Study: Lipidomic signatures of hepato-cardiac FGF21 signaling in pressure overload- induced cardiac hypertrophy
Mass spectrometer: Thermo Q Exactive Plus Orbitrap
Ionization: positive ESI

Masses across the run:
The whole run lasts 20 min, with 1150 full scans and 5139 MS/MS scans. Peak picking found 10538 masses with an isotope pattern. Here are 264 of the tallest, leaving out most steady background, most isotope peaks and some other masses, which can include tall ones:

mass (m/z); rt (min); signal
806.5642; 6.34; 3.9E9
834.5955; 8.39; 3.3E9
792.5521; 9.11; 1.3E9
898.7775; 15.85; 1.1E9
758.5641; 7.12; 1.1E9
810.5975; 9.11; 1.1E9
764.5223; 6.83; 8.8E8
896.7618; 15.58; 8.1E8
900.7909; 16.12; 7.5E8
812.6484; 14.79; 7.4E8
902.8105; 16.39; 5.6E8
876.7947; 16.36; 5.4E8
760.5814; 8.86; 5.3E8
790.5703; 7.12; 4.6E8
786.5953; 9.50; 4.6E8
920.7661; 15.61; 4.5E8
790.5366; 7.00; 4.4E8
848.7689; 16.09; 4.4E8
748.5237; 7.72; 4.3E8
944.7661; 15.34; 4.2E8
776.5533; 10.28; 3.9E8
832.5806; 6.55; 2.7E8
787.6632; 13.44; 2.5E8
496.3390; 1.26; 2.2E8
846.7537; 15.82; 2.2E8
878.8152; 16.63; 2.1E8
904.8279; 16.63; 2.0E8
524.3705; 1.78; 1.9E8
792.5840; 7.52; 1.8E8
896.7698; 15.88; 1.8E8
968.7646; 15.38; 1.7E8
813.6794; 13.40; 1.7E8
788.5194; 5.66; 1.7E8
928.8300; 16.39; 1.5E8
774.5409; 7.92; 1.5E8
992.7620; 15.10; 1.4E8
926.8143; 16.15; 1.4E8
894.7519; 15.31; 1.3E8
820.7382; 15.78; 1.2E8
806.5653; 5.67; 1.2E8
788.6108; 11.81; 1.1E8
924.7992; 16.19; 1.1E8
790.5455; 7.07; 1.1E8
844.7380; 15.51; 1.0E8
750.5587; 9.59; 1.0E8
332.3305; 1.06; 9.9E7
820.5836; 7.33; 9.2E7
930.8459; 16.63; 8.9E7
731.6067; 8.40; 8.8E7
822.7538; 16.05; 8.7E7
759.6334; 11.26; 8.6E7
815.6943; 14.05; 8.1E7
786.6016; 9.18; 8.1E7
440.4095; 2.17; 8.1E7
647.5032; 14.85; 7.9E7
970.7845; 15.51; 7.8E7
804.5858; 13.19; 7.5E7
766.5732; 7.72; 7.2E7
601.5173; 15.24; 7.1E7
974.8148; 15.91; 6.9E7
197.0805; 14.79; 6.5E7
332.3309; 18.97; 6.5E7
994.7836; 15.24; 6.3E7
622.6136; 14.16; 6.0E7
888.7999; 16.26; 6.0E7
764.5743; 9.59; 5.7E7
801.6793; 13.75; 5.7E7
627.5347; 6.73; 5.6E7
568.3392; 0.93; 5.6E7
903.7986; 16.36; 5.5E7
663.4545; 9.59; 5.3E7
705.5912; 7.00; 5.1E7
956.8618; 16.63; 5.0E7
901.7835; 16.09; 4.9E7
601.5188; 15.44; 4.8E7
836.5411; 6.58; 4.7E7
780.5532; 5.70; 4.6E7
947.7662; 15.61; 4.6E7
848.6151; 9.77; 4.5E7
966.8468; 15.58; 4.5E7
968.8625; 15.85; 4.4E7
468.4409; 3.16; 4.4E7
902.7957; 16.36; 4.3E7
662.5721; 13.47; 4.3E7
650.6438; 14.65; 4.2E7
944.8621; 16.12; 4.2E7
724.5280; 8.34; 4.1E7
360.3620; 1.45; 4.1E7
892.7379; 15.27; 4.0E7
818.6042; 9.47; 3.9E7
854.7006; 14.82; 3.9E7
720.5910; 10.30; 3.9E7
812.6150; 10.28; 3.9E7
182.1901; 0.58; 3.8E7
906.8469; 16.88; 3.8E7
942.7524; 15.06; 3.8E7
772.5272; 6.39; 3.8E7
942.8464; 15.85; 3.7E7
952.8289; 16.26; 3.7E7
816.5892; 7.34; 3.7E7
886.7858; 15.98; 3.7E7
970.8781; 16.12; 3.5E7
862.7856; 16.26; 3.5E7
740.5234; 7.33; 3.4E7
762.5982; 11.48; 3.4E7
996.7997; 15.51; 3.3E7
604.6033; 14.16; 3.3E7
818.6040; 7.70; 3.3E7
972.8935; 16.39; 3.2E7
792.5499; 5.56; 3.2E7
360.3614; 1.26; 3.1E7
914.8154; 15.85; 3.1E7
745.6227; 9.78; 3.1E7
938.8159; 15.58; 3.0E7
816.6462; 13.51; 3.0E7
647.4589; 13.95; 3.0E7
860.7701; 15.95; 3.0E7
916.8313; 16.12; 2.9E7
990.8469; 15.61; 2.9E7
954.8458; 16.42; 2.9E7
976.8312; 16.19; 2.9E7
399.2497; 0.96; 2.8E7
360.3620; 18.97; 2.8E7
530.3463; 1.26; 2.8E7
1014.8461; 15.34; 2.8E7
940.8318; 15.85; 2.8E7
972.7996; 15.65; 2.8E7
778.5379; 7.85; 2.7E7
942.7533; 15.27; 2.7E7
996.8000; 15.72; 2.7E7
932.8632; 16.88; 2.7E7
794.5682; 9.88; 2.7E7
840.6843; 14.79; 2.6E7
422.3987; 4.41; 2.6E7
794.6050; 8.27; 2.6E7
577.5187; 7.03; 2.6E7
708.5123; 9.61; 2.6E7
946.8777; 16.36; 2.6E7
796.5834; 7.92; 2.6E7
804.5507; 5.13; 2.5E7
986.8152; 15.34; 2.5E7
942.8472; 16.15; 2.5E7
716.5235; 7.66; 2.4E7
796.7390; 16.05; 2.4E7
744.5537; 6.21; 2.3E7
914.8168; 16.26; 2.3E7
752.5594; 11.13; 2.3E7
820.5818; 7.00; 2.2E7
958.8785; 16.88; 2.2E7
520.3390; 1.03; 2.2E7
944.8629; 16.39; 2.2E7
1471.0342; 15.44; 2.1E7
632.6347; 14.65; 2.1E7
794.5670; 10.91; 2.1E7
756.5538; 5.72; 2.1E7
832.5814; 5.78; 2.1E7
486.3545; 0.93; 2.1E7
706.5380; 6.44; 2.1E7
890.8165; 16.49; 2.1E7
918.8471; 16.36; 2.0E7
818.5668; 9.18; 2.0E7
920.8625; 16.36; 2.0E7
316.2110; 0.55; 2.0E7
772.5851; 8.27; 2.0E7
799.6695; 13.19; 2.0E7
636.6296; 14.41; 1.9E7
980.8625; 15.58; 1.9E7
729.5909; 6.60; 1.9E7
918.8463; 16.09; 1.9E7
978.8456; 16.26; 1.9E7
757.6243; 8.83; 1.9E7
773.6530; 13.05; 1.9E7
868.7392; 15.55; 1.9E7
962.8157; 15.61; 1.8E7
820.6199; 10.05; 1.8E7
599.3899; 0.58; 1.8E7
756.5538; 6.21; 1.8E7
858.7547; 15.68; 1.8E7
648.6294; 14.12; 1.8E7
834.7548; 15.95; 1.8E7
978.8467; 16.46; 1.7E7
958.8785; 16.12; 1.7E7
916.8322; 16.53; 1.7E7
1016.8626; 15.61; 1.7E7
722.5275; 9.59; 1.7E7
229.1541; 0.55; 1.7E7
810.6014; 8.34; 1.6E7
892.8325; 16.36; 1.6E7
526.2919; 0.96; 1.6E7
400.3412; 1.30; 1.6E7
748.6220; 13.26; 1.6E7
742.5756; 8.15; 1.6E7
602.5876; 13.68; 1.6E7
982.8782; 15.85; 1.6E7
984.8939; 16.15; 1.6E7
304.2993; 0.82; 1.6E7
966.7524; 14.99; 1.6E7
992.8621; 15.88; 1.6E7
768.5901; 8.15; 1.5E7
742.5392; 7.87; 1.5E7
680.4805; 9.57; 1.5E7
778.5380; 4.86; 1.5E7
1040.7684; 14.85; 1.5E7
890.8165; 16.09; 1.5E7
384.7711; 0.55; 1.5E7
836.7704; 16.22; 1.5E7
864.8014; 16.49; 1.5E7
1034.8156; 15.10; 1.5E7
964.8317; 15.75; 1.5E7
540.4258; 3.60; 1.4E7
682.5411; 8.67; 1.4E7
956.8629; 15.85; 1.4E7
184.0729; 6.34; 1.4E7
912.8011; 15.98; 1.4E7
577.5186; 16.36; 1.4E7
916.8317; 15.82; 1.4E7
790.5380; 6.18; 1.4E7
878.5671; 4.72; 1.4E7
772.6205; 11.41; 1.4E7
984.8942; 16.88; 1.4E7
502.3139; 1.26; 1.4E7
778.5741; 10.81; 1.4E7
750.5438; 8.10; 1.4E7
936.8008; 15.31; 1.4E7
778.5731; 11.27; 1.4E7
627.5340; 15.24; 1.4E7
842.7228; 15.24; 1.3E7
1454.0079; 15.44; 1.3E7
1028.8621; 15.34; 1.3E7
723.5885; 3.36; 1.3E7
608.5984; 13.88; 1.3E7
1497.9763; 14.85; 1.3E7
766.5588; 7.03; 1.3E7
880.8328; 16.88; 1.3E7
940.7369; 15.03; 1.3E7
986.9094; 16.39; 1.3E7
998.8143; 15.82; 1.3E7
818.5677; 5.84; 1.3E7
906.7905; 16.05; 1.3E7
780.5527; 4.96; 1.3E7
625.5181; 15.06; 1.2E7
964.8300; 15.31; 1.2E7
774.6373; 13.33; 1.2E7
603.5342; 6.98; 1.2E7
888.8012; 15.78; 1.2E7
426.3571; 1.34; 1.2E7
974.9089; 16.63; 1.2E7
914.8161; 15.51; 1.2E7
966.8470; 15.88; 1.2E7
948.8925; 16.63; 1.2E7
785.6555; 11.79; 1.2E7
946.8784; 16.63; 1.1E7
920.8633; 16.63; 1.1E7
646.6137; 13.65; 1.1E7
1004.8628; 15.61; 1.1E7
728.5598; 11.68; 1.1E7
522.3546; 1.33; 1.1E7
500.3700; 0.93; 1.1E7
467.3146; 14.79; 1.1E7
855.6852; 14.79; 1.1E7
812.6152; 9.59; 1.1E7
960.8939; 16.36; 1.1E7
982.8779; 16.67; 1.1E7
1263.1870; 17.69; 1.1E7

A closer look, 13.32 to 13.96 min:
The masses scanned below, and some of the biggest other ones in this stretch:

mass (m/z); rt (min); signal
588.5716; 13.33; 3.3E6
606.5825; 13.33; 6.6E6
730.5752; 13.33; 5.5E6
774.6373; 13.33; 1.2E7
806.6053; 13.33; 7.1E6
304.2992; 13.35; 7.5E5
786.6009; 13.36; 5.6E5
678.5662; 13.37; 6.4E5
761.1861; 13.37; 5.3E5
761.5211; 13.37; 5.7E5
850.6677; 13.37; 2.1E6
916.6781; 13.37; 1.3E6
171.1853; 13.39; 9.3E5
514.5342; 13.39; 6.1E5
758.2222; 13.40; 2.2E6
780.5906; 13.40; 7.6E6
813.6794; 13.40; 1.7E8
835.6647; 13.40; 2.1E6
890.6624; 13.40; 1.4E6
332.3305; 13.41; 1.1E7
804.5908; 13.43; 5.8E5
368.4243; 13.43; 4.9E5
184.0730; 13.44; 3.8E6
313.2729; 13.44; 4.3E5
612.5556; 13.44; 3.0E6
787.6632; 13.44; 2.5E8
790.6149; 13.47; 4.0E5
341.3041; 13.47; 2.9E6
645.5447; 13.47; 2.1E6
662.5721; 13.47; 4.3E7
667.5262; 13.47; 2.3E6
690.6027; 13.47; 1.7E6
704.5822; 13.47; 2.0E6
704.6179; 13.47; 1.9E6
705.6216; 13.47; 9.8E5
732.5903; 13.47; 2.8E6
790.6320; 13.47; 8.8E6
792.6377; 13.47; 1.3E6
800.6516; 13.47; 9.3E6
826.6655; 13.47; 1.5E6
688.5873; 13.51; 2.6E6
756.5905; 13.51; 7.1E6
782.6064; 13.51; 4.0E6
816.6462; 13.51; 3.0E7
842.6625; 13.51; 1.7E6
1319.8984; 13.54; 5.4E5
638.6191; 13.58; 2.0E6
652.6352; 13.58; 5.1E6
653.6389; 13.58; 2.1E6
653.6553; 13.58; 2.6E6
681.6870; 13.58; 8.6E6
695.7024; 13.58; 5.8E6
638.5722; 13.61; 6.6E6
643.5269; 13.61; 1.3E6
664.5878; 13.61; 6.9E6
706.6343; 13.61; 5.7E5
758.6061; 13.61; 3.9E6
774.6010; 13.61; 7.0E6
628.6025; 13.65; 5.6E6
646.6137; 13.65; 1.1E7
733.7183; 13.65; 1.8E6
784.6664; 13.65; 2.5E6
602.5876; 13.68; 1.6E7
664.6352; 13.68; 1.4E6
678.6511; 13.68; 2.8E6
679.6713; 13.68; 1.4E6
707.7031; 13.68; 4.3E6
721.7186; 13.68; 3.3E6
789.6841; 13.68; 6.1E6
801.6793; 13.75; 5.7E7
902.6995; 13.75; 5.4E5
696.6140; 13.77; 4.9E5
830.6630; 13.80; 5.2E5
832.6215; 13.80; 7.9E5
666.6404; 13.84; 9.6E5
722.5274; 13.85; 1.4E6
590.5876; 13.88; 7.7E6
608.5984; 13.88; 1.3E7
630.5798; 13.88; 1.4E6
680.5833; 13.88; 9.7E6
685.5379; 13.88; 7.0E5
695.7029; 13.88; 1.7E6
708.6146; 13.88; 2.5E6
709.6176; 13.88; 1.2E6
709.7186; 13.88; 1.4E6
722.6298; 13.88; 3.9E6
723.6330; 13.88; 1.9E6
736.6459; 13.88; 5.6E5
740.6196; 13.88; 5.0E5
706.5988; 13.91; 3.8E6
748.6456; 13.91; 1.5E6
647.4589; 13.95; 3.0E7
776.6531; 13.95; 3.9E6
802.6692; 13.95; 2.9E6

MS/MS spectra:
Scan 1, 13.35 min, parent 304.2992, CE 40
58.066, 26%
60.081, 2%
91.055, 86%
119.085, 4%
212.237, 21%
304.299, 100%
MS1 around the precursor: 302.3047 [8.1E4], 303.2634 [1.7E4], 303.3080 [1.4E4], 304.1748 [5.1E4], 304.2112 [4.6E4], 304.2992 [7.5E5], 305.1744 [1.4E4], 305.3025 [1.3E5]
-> [M]+ of C21H38N: Benzododecinium, CCCCCCCCCCCC[N+](C)(C)Cc1ccccc1, or an isomer much like it. Estimated probability 0.97. Likely class: Benzene and substituted derivatives.
Assigned peaks: m/z 304.299 precursor; m/z 119.085 C9H11+; m/z 91.055 C7H7+; m/z 58.066 C3H8N+

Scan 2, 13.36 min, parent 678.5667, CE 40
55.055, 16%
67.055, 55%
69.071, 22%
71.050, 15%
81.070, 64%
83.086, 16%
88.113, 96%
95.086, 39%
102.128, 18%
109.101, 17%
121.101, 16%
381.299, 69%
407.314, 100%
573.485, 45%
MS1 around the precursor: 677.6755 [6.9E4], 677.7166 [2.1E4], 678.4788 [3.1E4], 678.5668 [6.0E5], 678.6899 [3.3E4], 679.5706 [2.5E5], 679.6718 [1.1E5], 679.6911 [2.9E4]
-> Ion formula C41H76NO6+; adduct and structure open. Estimated probability 0.95.
Assigned peaks: m/z 381.299 C23H41O4+; m/z 121.101 C9H13+; m/z 109.101 C8H13+; m/z 95.086 C7H11+; m/z 83.086 C6H11+; m/z 81.070 C6H9+; m/z 71.050 C4H7O+; m/z 69.071 C5H9+; m/z 67.055 C5H7+; m/z 55.055 C4H7+

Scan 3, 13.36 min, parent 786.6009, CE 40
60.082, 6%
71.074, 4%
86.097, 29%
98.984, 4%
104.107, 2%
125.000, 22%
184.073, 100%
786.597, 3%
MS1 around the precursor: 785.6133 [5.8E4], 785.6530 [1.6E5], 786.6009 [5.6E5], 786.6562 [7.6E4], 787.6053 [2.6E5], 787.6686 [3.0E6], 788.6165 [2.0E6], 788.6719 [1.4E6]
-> Lipid: PC 36:2 (C44H84NO8P, [M+H]+). Sum composition; the individual chains are not resolved.
Assigned peaks: m/z 786.597 precursor; m/z 184.073 C5H15NO4P+; m/z 125.000 C2H6O4P+; m/z 98.984 H4O4P+; m/z 86.097 C5H12N+; m/z 60.082 C3H10N+

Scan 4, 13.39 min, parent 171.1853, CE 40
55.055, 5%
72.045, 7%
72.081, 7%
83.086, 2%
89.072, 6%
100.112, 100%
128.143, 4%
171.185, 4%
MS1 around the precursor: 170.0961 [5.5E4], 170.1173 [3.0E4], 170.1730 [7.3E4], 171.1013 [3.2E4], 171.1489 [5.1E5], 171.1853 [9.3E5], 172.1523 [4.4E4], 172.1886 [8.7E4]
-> Likely formula C10H22N2 ([M+H]+, ion C10H23N2+). Estimated probability 0.89.
Assigned peaks: m/z 171.185 precursor; m/z 128.143 C8H18N+ loss of C2H5N; m/z 100.112 C6H14N+ loss of C4H9N; m/z 72.081 C4H10N+ loss of C6H13N; m/z 55.055 C4H7+

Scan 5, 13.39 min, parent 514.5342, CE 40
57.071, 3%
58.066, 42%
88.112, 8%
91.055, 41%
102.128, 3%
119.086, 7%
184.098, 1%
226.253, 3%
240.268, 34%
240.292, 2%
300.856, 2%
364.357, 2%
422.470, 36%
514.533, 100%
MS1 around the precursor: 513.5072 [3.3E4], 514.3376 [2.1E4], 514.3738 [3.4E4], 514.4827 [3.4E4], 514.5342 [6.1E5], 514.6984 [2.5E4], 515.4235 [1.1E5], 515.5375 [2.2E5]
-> Likely formula C36H68N ([M]+, ion C36H68N+). Estimated probability 0.95. Likely class: Benzene and substituted derivatives.
Assigned peaks: m/z 514.533 precursor; m/z 240.268 C16H34N+; m/z 226.253 C15H32N+; m/z 119.086 C9H11+; m/z 102.128 C6H16N+; m/z 91.055 C7H7+; m/z 88.112 C5H14N+; m/z 58.066 C3H8N+; m/z 57.071 C4H9+

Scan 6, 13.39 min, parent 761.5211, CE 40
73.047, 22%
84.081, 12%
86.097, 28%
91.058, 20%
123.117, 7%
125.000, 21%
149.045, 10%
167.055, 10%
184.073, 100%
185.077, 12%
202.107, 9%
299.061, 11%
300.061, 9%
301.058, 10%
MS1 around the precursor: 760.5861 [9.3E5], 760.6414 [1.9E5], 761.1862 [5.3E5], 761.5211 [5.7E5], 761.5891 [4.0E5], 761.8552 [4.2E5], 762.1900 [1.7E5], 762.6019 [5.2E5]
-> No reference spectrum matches. Formula: undetermined. Small ions: 123.117 C9H15+, 86.097 C5H12N+, 84.081 C5H10N+. The spectrum may be mixed.

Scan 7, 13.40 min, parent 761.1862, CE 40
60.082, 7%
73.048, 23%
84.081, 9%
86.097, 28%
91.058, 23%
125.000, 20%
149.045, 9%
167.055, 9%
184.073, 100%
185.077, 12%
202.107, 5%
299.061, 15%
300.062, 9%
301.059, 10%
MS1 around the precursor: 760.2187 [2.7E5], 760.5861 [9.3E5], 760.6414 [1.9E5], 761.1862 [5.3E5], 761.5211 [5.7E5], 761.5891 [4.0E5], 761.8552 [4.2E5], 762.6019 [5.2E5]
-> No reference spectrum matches. Formula: undetermined. Small ions: 86.097 C5H12N+, 84.081 C5H10N+, 60.082 C3H10N+. The spectrum may be mixed.

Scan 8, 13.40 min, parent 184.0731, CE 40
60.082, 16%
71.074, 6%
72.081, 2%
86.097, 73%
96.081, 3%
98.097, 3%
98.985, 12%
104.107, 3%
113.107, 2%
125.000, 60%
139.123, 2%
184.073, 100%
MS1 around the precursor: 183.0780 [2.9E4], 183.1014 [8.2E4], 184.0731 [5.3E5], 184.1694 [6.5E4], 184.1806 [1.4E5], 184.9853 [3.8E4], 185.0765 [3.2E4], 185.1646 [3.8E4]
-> Ion formula C5H15NO4P+; adduct and structure open. Estimated probability 1.00.
Assigned peaks: m/z 184.073 precursor; m/z 125.000 C2H6O4P+ loss of C3H9N; m/z 104.107 C5H14NO+ loss of HPO3; m/z 98.985 H4O4P+ loss of C5H11N; m/z 86.097 C5H12N+ loss of H3PO4; m/z 60.082 C3H10N+

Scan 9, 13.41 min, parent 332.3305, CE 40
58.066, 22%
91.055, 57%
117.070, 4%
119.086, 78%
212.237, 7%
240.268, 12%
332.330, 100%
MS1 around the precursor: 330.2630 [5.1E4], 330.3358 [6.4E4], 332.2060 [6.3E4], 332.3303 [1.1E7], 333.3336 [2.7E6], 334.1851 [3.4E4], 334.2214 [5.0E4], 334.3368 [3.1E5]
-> Best ion formula, uncertain: C23H42N+. Estimated probability 0.79.
Assigned peaks: m/z 332.330 precursor; m/z 240.268 C16H34N+ loss of C7H8; m/z 119.086 C9H11+; m/z 117.070 C9H9+; m/z 91.055 C7H7+; m/z 58.066 C3H8N+
Structure candidates for C23H42N [M]+, most likely first: 0.27 dodecyl-[(4-ethylphenyl)methyl]-dimethylazanium, CCCCCCCCCCCC[N+](C)(C)Cc1ccc(CC)cc1; 0.08 Benzyl-dimethyl-tetradecylammonium, CCCCCCCCCCCCCC[N+](C)(C)Cc1ccccc1; 0.06 dodecyl-dimethyl-(1-phenylpropan-2-yl)azanium, CCCCCCCCCCCC[N+](C)(C)C(C)Cc1ccccc1; 0.59 other

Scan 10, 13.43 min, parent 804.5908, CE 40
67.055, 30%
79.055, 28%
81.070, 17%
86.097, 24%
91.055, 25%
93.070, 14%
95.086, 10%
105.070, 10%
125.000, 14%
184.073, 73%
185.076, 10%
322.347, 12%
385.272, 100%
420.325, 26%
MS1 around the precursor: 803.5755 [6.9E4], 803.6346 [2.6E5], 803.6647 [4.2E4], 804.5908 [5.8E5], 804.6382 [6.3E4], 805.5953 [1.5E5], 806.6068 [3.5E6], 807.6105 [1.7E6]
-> Ion formula C47H83NO7P+; adduct and structure open. Estimated probability 0.99. Likely class: Glycerophospholipids.
Assigned peaks: m/z 420.325 C22H47NO4P+; m/z 385.272 C18H42O6P+; m/z 322.347 C22H44N+; m/z 184.073 C5H15NO4P+; m/z 125.000 C2H6O4P+; m/z 105.070 C8H9+; m/z 95.086 C7H11+; m/z 93.070 C7H9+; m/z 91.055 C7H7+; m/z 86.097 C5H12N+; m/z 81.070 C6H9+; m/z 79.055 C6H7+; m/z 67.055 C5H7+

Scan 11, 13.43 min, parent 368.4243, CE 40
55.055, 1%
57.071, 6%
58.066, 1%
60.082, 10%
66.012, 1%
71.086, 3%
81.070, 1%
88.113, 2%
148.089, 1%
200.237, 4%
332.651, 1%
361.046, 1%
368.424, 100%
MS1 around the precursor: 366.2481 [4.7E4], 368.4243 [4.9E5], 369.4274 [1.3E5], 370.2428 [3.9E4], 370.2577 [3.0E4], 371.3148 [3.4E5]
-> Ion formula C25H54N+; adduct and structure open. Estimated probability 0.96. Likely class: Organonitrogen compounds.
Assigned peaks: m/z 368.424 precursor; m/z 200.237 C13H30N+; m/z 88.113 C5H14N+; m/z 71.086 C5H11+; m/z 60.082 C3H10N+; m/z 58.066 C3H8N+; m/z 57.071 C4H9+; m/z 55.055 C4H7+

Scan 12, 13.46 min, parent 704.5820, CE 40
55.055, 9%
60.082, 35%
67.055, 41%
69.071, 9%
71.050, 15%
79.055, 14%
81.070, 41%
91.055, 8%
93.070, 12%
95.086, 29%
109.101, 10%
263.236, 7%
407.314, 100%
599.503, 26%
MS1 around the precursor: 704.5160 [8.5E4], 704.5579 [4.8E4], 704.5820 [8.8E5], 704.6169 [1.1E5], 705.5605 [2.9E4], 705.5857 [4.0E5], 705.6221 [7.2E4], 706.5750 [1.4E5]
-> Ion formula C43H78NO6+; adduct and structure open. Estimated probability 0.99. Likely class: Glycerolipids.
Assigned peaks: m/z 599.503 C39H67O4+; m/z 109.101 C8H13+; m/z 95.086 C7H11+; m/z 93.070 C7H9+; m/z 91.055 C7H7+; m/z 81.070 C6H9+; m/z 79.055 C6H7+; m/z 71.050 C4H7O+; m/z 69.071 C5H9+; m/z 67.055 C5H7+; m/z 55.055 C4H7+

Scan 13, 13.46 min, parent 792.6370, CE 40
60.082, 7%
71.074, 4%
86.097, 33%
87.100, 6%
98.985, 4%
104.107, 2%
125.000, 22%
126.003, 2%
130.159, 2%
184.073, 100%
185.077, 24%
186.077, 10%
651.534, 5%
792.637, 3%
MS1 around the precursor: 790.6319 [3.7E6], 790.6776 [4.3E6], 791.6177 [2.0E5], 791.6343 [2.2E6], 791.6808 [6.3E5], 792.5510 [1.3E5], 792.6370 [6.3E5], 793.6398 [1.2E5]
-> Best ion formula, uncertain: C44H89NO8P+. Estimated probability 0.88. Likely class: Glycerophospholipids. What was isolated is the M+2 isotope of that ion.

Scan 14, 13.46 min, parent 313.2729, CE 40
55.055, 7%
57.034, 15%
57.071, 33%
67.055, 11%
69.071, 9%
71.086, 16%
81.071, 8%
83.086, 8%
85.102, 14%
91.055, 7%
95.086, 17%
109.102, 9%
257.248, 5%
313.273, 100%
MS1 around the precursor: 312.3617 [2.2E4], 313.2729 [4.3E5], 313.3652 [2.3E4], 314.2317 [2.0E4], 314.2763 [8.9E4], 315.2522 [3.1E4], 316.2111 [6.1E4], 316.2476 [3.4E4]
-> Ion formula C19H37O3+; adduct and structure open. Estimated probability 1.00. Likely class: Glycerolipids.
Assigned peaks: m/z 313.273 precursor; m/z 257.248 C16H33O2+ loss of C3H4O; m/z 109.102 C8H13+; m/z 95.086 C7H11+; m/z 91.055 C7H7+; m/z 85.102 C6H13+; m/z 83.086 C6H11+; m/z 81.071 C6H9+; m/z 71.086 C5H11+; m/z 69.071 C5H9+; m/z 67.055 C5H7+; m/z 57.071 C4H9+; m/z 57.034 C3H5O+; m/z 55.055 C4H7+

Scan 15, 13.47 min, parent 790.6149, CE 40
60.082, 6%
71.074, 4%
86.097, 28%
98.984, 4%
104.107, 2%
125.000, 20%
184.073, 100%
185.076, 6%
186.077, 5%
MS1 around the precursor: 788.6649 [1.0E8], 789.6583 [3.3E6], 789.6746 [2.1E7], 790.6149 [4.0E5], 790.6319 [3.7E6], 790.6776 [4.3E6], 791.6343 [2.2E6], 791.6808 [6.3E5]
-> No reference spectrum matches. Formula: undetermined. Small ions: 86.097 C5H12N+, 60.082 C3H10N+. The spectrum may be mixed.

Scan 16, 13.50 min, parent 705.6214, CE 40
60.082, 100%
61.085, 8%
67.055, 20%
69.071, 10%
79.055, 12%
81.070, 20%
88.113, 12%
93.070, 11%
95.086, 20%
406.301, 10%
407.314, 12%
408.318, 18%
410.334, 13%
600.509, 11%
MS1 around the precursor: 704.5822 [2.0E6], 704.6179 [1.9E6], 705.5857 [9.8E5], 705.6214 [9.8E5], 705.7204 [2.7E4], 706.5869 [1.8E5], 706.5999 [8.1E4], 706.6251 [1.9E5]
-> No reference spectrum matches. Formula: undetermined. Small ions: 95.086 C7H11+, 93.070 C7H9+, 88.113 C5H14N+, 81.070 C6H9+, 79.055 C6H7+, 69.071 C5H9+, 67.055 C5H7+, 60.082 C3H10N+. The spectrum may be mixed.

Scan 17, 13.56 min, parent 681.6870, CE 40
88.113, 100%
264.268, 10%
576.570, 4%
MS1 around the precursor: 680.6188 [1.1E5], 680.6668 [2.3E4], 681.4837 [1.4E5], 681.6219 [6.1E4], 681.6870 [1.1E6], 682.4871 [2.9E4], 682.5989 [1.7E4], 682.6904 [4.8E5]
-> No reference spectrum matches. Formula candidates: C43H89N2O3+ 0.56. The first would be C43H88N2O3 as [M+H]+. Assuming C43H89N2O3+: assigned product ions: 264.268 C18H34N+, 88.113 C5H14N+.

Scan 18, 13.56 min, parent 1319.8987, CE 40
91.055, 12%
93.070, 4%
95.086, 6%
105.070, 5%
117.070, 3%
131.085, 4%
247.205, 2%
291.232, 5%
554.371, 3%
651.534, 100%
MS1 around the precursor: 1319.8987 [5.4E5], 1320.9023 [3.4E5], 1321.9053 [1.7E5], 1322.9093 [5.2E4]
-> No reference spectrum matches. Formula: undetermined. Small ions: 95.086 C7H11+, 91.055 C7H7+.

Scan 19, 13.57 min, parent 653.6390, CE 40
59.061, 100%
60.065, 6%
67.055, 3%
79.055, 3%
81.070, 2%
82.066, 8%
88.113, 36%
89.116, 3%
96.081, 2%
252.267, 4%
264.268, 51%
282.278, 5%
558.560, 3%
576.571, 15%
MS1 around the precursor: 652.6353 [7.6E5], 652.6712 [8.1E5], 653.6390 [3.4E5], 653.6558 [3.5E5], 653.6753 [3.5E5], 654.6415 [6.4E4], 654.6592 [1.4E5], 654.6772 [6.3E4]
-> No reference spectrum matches. Formula: undetermined. Small ions: 88.113 C5H14N+, 82.066 C5H8N+, 59.061 C2H7N2+. The spectrum may be mixed.

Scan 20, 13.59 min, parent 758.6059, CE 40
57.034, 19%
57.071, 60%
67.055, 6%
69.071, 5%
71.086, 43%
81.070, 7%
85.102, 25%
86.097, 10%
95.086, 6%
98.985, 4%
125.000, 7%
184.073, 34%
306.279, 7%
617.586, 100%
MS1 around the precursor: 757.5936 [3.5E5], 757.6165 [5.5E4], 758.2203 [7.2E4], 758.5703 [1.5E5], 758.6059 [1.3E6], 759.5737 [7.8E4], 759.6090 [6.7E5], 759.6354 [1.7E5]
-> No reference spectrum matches. Formula candidates: C43H85NO7P+ 0.85; C50H80NO4+ 0.14. The first would be C43H84NO7P as [M+H]+. Assuming C43H85NO7P+: assigned product ions: 617.586 C41H77O3+, 306.279 C20H36NO+, 184.073 C5H15NO4P+, 125.000 C2H6O4P+, 95.086 C7H11+, 86.097 C5H12N+, 85.102 C6H13+, 81.070 C6H9+, 71.086 C5H11+, 69.071 C5H9+, 67.055 C5H7+, 57.071 C4H9+, 57.034 C3H5O+.

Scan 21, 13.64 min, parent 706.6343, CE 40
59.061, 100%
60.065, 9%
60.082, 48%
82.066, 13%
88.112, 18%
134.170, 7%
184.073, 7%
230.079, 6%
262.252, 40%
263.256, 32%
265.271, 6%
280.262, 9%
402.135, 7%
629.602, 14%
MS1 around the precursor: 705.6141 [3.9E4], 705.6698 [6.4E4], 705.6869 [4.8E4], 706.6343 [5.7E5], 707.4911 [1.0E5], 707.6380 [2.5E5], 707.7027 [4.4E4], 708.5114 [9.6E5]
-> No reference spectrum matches. Formula: undetermined. Small ions: 88.112 C5H14N+, 82.066 C5H8N+, 60.082 C3H10N+, 59.061 C2H7N2+.

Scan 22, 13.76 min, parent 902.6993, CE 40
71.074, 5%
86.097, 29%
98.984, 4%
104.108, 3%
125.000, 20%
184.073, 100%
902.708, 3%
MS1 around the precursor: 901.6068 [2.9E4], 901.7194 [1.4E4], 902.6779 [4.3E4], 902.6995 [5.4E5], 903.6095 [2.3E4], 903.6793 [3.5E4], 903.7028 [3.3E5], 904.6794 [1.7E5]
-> Likely formula C54H96NO7P ([M+H]+, ion C54H97NO7P+). Estimated probability 0.84.
Assigned peaks: m/z 902.708 precursor; m/z 184.073 C5H15NO4P+; m/z 125.000 C2H6O4P+; m/z 98.984 H4O4P+; m/z 86.097 C5H12N+

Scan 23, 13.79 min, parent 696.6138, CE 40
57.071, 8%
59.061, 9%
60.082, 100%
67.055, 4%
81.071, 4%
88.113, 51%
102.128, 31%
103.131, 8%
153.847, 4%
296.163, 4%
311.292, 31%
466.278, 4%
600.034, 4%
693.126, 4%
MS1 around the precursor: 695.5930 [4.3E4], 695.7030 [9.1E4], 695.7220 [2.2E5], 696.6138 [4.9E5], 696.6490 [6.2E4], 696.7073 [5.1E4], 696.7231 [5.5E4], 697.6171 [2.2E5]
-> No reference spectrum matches. Formula: undetermined. Small ions: 102.128 C6H16N+, 88.113 C5H14N+, 60.082 C3H10N+, 59.061 C2H7N2+, 57.071 C4H9+.

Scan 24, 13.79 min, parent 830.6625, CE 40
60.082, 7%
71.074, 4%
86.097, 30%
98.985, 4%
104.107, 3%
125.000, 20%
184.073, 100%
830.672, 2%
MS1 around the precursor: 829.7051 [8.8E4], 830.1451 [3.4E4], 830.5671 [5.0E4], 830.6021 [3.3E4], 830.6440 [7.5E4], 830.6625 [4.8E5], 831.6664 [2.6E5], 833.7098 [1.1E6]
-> PC 39:1, C47H92NO8P, [M+H]+; phosphatidylcholine by its class-specific fragments. Sum composition; the individual chains are not resolved.
Assigned peaks: m/z 830.672 precursor; m/z 184.073 C5H15NO4P+; m/z 125.000 C2H6O4P+; m/z 98.985 H4O4P+; m/z 86.097 C5H12N+; m/z 60.082 C3H10N+

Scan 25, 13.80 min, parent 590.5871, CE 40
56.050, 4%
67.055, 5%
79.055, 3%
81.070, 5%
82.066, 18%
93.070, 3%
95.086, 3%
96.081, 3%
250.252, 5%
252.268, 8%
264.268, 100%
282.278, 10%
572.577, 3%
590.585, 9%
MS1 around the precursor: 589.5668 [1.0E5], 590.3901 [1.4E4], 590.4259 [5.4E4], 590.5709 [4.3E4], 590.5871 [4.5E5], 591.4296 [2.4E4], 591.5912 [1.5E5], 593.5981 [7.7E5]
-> Cer 18:1;O2/21:0, C39H77NO3, [M+H-H2O]+; ceramide by its class-specific fragments. Double-bond positions are not determined.
Assigned peaks: m/z 590.585 precursor; m/z 282.278 C18H36NO+; m/z 264.268 C18H34N+; m/z 252.268 C17H34N+; m/z 250.252 C17H32N+; m/z 82.066 C5H8N+; m/z 81.070 C6H9+; m/z 67.055 C5H7+

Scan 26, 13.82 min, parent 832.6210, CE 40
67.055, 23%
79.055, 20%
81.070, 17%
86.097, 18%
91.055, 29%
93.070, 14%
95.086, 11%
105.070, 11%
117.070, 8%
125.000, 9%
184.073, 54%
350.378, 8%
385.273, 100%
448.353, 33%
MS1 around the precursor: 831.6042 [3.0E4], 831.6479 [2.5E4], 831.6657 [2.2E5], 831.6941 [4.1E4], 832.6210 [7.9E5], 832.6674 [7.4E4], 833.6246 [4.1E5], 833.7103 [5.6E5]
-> Ion formula C49H87NO7P+; adduct and structure open. Estimated probability 0.97. Likely class: Glycerophospholipids.
Assigned peaks: m/z 350.378 C24H48N+; m/z 184.073 C5H15NO4P+; m/z 125.000 C2H6O4P+; m/z 117.070 C9H9+; m/z 105.070 C8H9+; m/z 95.086 C7H11+; m/z 93.070 C7H9+; m/z 91.055 C7H7+; m/z 86.097 C5H12N+; m/z 81.070 C6H9+; m/z 79.055 C6H7+; m/z 67.055 C5H7+

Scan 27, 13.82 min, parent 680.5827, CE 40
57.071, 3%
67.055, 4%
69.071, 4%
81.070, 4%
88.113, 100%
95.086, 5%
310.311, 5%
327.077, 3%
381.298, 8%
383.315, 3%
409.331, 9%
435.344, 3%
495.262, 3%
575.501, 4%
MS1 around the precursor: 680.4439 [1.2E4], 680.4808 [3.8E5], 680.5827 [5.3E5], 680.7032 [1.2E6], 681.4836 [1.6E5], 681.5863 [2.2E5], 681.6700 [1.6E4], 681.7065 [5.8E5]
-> Ion formula C41H78NO6+; adduct and structure open. Estimated probability 0.95.
Assigned peaks: m/z 409.331 C25H45O4+; m/z 310.311 C20H40NO+; m/z 95.086 C7H11+; m/z 81.070 C6H9+

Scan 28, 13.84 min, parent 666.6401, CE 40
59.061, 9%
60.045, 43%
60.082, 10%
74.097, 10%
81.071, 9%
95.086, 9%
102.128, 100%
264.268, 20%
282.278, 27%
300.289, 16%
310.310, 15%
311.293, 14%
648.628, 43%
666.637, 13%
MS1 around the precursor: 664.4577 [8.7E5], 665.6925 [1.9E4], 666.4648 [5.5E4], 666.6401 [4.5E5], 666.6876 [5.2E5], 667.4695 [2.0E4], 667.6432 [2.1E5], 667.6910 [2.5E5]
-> Likely formula C42H83NO4 ([M+H]+, ion C42H84NO4+). Estimated probability 0.99. Likely class: Sphingolipids.
Assigned peaks: m/z 666.637 precursor; m/z 648.628 C42H82NO3+ loss of H2O; m/z 310.310 C20H40NO+; m/z 264.268 C18H34N+; m/z 102.128 C6H16N+; m/z 95.086 C7H11+; m/z 81.071 C6H9+; m/z 74.097 C4H12N+; m/z 60.082 C3H10N+; m/z 60.045 C2H6NO+

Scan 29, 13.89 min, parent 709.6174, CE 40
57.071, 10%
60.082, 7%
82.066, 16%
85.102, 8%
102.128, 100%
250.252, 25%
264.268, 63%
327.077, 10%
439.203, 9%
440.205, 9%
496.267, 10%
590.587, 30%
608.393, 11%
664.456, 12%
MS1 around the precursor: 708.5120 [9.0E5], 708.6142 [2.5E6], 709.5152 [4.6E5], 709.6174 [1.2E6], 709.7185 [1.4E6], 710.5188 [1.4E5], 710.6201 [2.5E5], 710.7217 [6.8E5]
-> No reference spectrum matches. Formula: undetermined. Small ions: 102.128 C6H16N+, 85.102 C6H13+, 82.066 C5H8N+, 60.082 C3H10N+, 57.071 C4H9+. The spectrum may be mixed.

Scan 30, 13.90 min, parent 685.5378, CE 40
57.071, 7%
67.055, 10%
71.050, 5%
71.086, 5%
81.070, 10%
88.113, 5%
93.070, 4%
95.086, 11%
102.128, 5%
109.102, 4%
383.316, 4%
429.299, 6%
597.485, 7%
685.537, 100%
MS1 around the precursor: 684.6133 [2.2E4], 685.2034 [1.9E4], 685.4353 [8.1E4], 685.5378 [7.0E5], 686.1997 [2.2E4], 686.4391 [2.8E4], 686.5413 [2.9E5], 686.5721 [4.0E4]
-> Best ion formula, uncertain: C41H74NaO6+.
Assigned peaks: m/z 685.537 precursor; m/z 597.485 C37H66NaO4+ loss of C4H8O2; m/z 429.299 C25H42NaO4+; m/z 109.102 C8H13+; m/z 95.086 C7H11+; m/z 93.070 C7H9+; m/z 81.070 C6H9+; m/z 71.086 C5H11+; m/z 71.050 C4H7O+; m/z 67.055 C5H7+; m/z 57.071 C4H9+

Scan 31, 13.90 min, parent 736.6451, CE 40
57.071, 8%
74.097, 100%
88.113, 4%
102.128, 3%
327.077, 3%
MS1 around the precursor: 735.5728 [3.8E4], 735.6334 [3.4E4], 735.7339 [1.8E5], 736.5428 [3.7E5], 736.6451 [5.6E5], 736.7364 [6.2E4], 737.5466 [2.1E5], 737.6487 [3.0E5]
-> Best ion formula, uncertain: C45H86NO6+. Estimated probability 0.67.
Assigned peaks: m/z 88.113 C5H14N+; m/z 74.097 C4H12N+; m/z 57.071 C4H9+

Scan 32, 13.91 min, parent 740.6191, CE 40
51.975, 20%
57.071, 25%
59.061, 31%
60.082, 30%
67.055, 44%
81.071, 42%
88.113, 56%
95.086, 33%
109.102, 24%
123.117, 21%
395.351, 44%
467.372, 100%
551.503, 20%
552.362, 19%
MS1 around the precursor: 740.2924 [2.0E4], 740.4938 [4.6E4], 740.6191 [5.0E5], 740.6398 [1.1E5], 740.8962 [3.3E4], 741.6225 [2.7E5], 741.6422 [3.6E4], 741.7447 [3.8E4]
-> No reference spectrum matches. Formula: undetermined. Small ions: 123.117 C9H15+, 109.102 C8H13+, 95.086 C7H11+, 88.113 C5H14N+, 81.071 C6H9+, 67.055 C5H7+, 60.082 C3H10N+, 59.061 C2H7N2+, 57.071 C4H9+.

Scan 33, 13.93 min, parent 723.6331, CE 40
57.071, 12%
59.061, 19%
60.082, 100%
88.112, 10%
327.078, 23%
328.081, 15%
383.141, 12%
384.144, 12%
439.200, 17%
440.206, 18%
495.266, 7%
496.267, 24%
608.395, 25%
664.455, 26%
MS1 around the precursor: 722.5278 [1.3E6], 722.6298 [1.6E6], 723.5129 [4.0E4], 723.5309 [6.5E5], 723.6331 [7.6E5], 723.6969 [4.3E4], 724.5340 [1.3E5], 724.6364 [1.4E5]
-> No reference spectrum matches. Formula: undetermined. Small ions: 88.112 C5H14N+, 60.082 C3H10N+, 59.061 C2H7N2+, 57.071 C4H9+.

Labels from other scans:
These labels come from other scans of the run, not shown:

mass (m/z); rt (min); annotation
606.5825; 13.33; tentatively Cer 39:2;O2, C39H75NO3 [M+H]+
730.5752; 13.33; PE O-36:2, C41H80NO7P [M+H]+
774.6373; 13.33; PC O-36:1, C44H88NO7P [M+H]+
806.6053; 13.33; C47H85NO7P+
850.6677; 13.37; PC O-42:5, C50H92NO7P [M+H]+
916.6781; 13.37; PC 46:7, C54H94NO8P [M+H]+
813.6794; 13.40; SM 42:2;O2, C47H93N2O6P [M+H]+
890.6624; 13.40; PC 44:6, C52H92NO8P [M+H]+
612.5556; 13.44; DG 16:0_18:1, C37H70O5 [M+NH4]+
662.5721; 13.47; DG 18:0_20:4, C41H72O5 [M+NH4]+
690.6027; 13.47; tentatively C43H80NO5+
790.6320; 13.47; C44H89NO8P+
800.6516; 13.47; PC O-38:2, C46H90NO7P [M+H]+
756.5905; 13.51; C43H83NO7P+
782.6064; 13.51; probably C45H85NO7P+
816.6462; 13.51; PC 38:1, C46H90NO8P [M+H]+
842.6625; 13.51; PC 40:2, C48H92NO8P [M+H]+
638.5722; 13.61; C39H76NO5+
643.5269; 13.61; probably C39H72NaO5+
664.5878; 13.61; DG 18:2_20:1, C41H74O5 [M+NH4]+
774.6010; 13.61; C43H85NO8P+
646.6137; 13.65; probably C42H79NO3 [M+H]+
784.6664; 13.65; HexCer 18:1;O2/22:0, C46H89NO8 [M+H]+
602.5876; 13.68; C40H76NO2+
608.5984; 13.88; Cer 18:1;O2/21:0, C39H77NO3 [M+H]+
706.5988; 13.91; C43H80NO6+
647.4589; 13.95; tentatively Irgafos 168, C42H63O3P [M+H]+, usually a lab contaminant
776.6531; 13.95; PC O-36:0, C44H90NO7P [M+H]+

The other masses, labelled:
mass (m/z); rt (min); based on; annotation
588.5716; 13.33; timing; probably [M+H-H2O]+ of the molecule that gives 606.5825 (tentatively Cer 39:2;O2)
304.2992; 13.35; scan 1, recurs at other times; Benzododecinium or an isomer, C21H38N [M]+, usually a lab contaminant (perhaps background, or a peak's tail)
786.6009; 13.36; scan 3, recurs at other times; PC 36:2, C44H84NO8P [M+H]+ (perhaps background, or a peak's tail)
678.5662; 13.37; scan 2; C41H76NO6+
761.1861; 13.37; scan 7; unknown
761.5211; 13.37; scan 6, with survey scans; probably an isotope peak of 761.1861
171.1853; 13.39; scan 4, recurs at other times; probably C10H22N2 [M+H]+ (perhaps background, or a peak's tail)
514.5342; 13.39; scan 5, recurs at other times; probably C36H68N [M]+ (perhaps background, or a peak's tail)
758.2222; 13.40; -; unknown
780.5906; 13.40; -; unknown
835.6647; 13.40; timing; probably [M+Na]+ of the molecule that gives 813.6794 (SM 42:2;O2)
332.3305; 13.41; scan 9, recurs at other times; tentatively C23H42N+ (perhaps background, or a peak's tail)
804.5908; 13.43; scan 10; C47H83NO7P+
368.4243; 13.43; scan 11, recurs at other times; C25H54N+ (perhaps background, or a peak's tail)
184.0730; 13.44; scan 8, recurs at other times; C5H15NO4P+ (perhaps background, or a peak's tail)
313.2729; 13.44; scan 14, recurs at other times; C19H37O3+ (perhaps background, or a peak's tail)
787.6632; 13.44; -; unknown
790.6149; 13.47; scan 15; unknown
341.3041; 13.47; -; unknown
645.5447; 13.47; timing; probably [M+H]+ of the molecule that gives 662.5721 (DG 18:0_20:4)
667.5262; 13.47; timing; probably [M+Na]+ of the molecule that gives 662.5721 (DG 18:0_20:4)
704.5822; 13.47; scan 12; C43H78NO6+
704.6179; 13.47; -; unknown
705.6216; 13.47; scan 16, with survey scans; probably an isotope peak of 704.6179
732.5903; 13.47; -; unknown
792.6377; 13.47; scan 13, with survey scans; probably an isotope peak of 790.6320
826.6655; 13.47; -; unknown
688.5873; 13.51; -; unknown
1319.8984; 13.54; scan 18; unknown
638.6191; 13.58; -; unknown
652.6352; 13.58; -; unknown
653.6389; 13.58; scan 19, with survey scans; probably an isotope peak of 652.6352
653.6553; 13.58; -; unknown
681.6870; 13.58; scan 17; unknown
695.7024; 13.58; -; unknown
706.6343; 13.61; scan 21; unknown
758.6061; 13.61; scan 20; unknown
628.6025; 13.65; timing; probably [M+H-H2O]+ of the molecule that gives 646.6137 (C42H79NO3)
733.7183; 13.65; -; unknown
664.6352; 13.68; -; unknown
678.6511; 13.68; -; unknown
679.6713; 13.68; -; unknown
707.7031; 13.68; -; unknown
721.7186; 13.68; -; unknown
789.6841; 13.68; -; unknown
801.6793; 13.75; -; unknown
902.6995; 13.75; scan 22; probably C54H96NO7P [M+H]+
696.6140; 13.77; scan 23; unknown
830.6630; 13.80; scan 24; PC 39:1, C47H92NO8P [M+H]+
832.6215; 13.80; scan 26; C49H87NO7P+
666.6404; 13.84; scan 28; probably C42H83NO4 [M+H]+
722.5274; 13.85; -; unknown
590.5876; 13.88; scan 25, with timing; probably [M+H-H2O]+ of the molecule that gives 608.5984 (Cer 18:1;O2/21:0)
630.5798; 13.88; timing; probably [M+Na]+ of the molecule that gives 608.5984 (Cer 18:1;O2/21:0)
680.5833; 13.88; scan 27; C41H78NO6+
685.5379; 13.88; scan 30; tentatively C41H74NaO6+
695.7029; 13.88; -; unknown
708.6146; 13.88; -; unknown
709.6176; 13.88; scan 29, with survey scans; probably an isotope peak of 708.6146
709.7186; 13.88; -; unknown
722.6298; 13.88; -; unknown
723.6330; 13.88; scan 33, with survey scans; probably an isotope peak of 722.6298
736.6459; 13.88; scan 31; tentatively C45H86NO6+
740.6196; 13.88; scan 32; unknown
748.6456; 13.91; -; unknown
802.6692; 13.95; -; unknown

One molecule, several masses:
- At 13.33 min, 2 masses probably come from one molecule, tentatively Cer 39:2;O2 (C39H75NO3): 606.5825 [M+H]+ and 588.5716 [M+H-H2O]+.
- At 13.40 min, 2 masses probably come from one molecule, SM 42:2;O2 (C47H93N2O6P): 813.6794 [M+H]+ and 835.6647 [M+Na]+.
- At 13.47 min, 3 masses probably come from one molecule, DG 18:0_20:4 (C41H72O5): 662.5721 [M+NH4]+, 645.5447 [M+H]+ and 667.5262 [M+Na]+.
- At 13.65 min, 2 masses probably come from one molecule, C42H79NO3: 646.6137 [M+H]+ and 628.6025 [M+H-H2O]+.
- At 13.88 min, 3 masses probably come from one molecule, Cer 18:1;O2/21:0 (C39H77NO3): 608.5984 [M+H]+, 630.5798 [M+Na]+ and 590.5876 [M+H-H2O]+.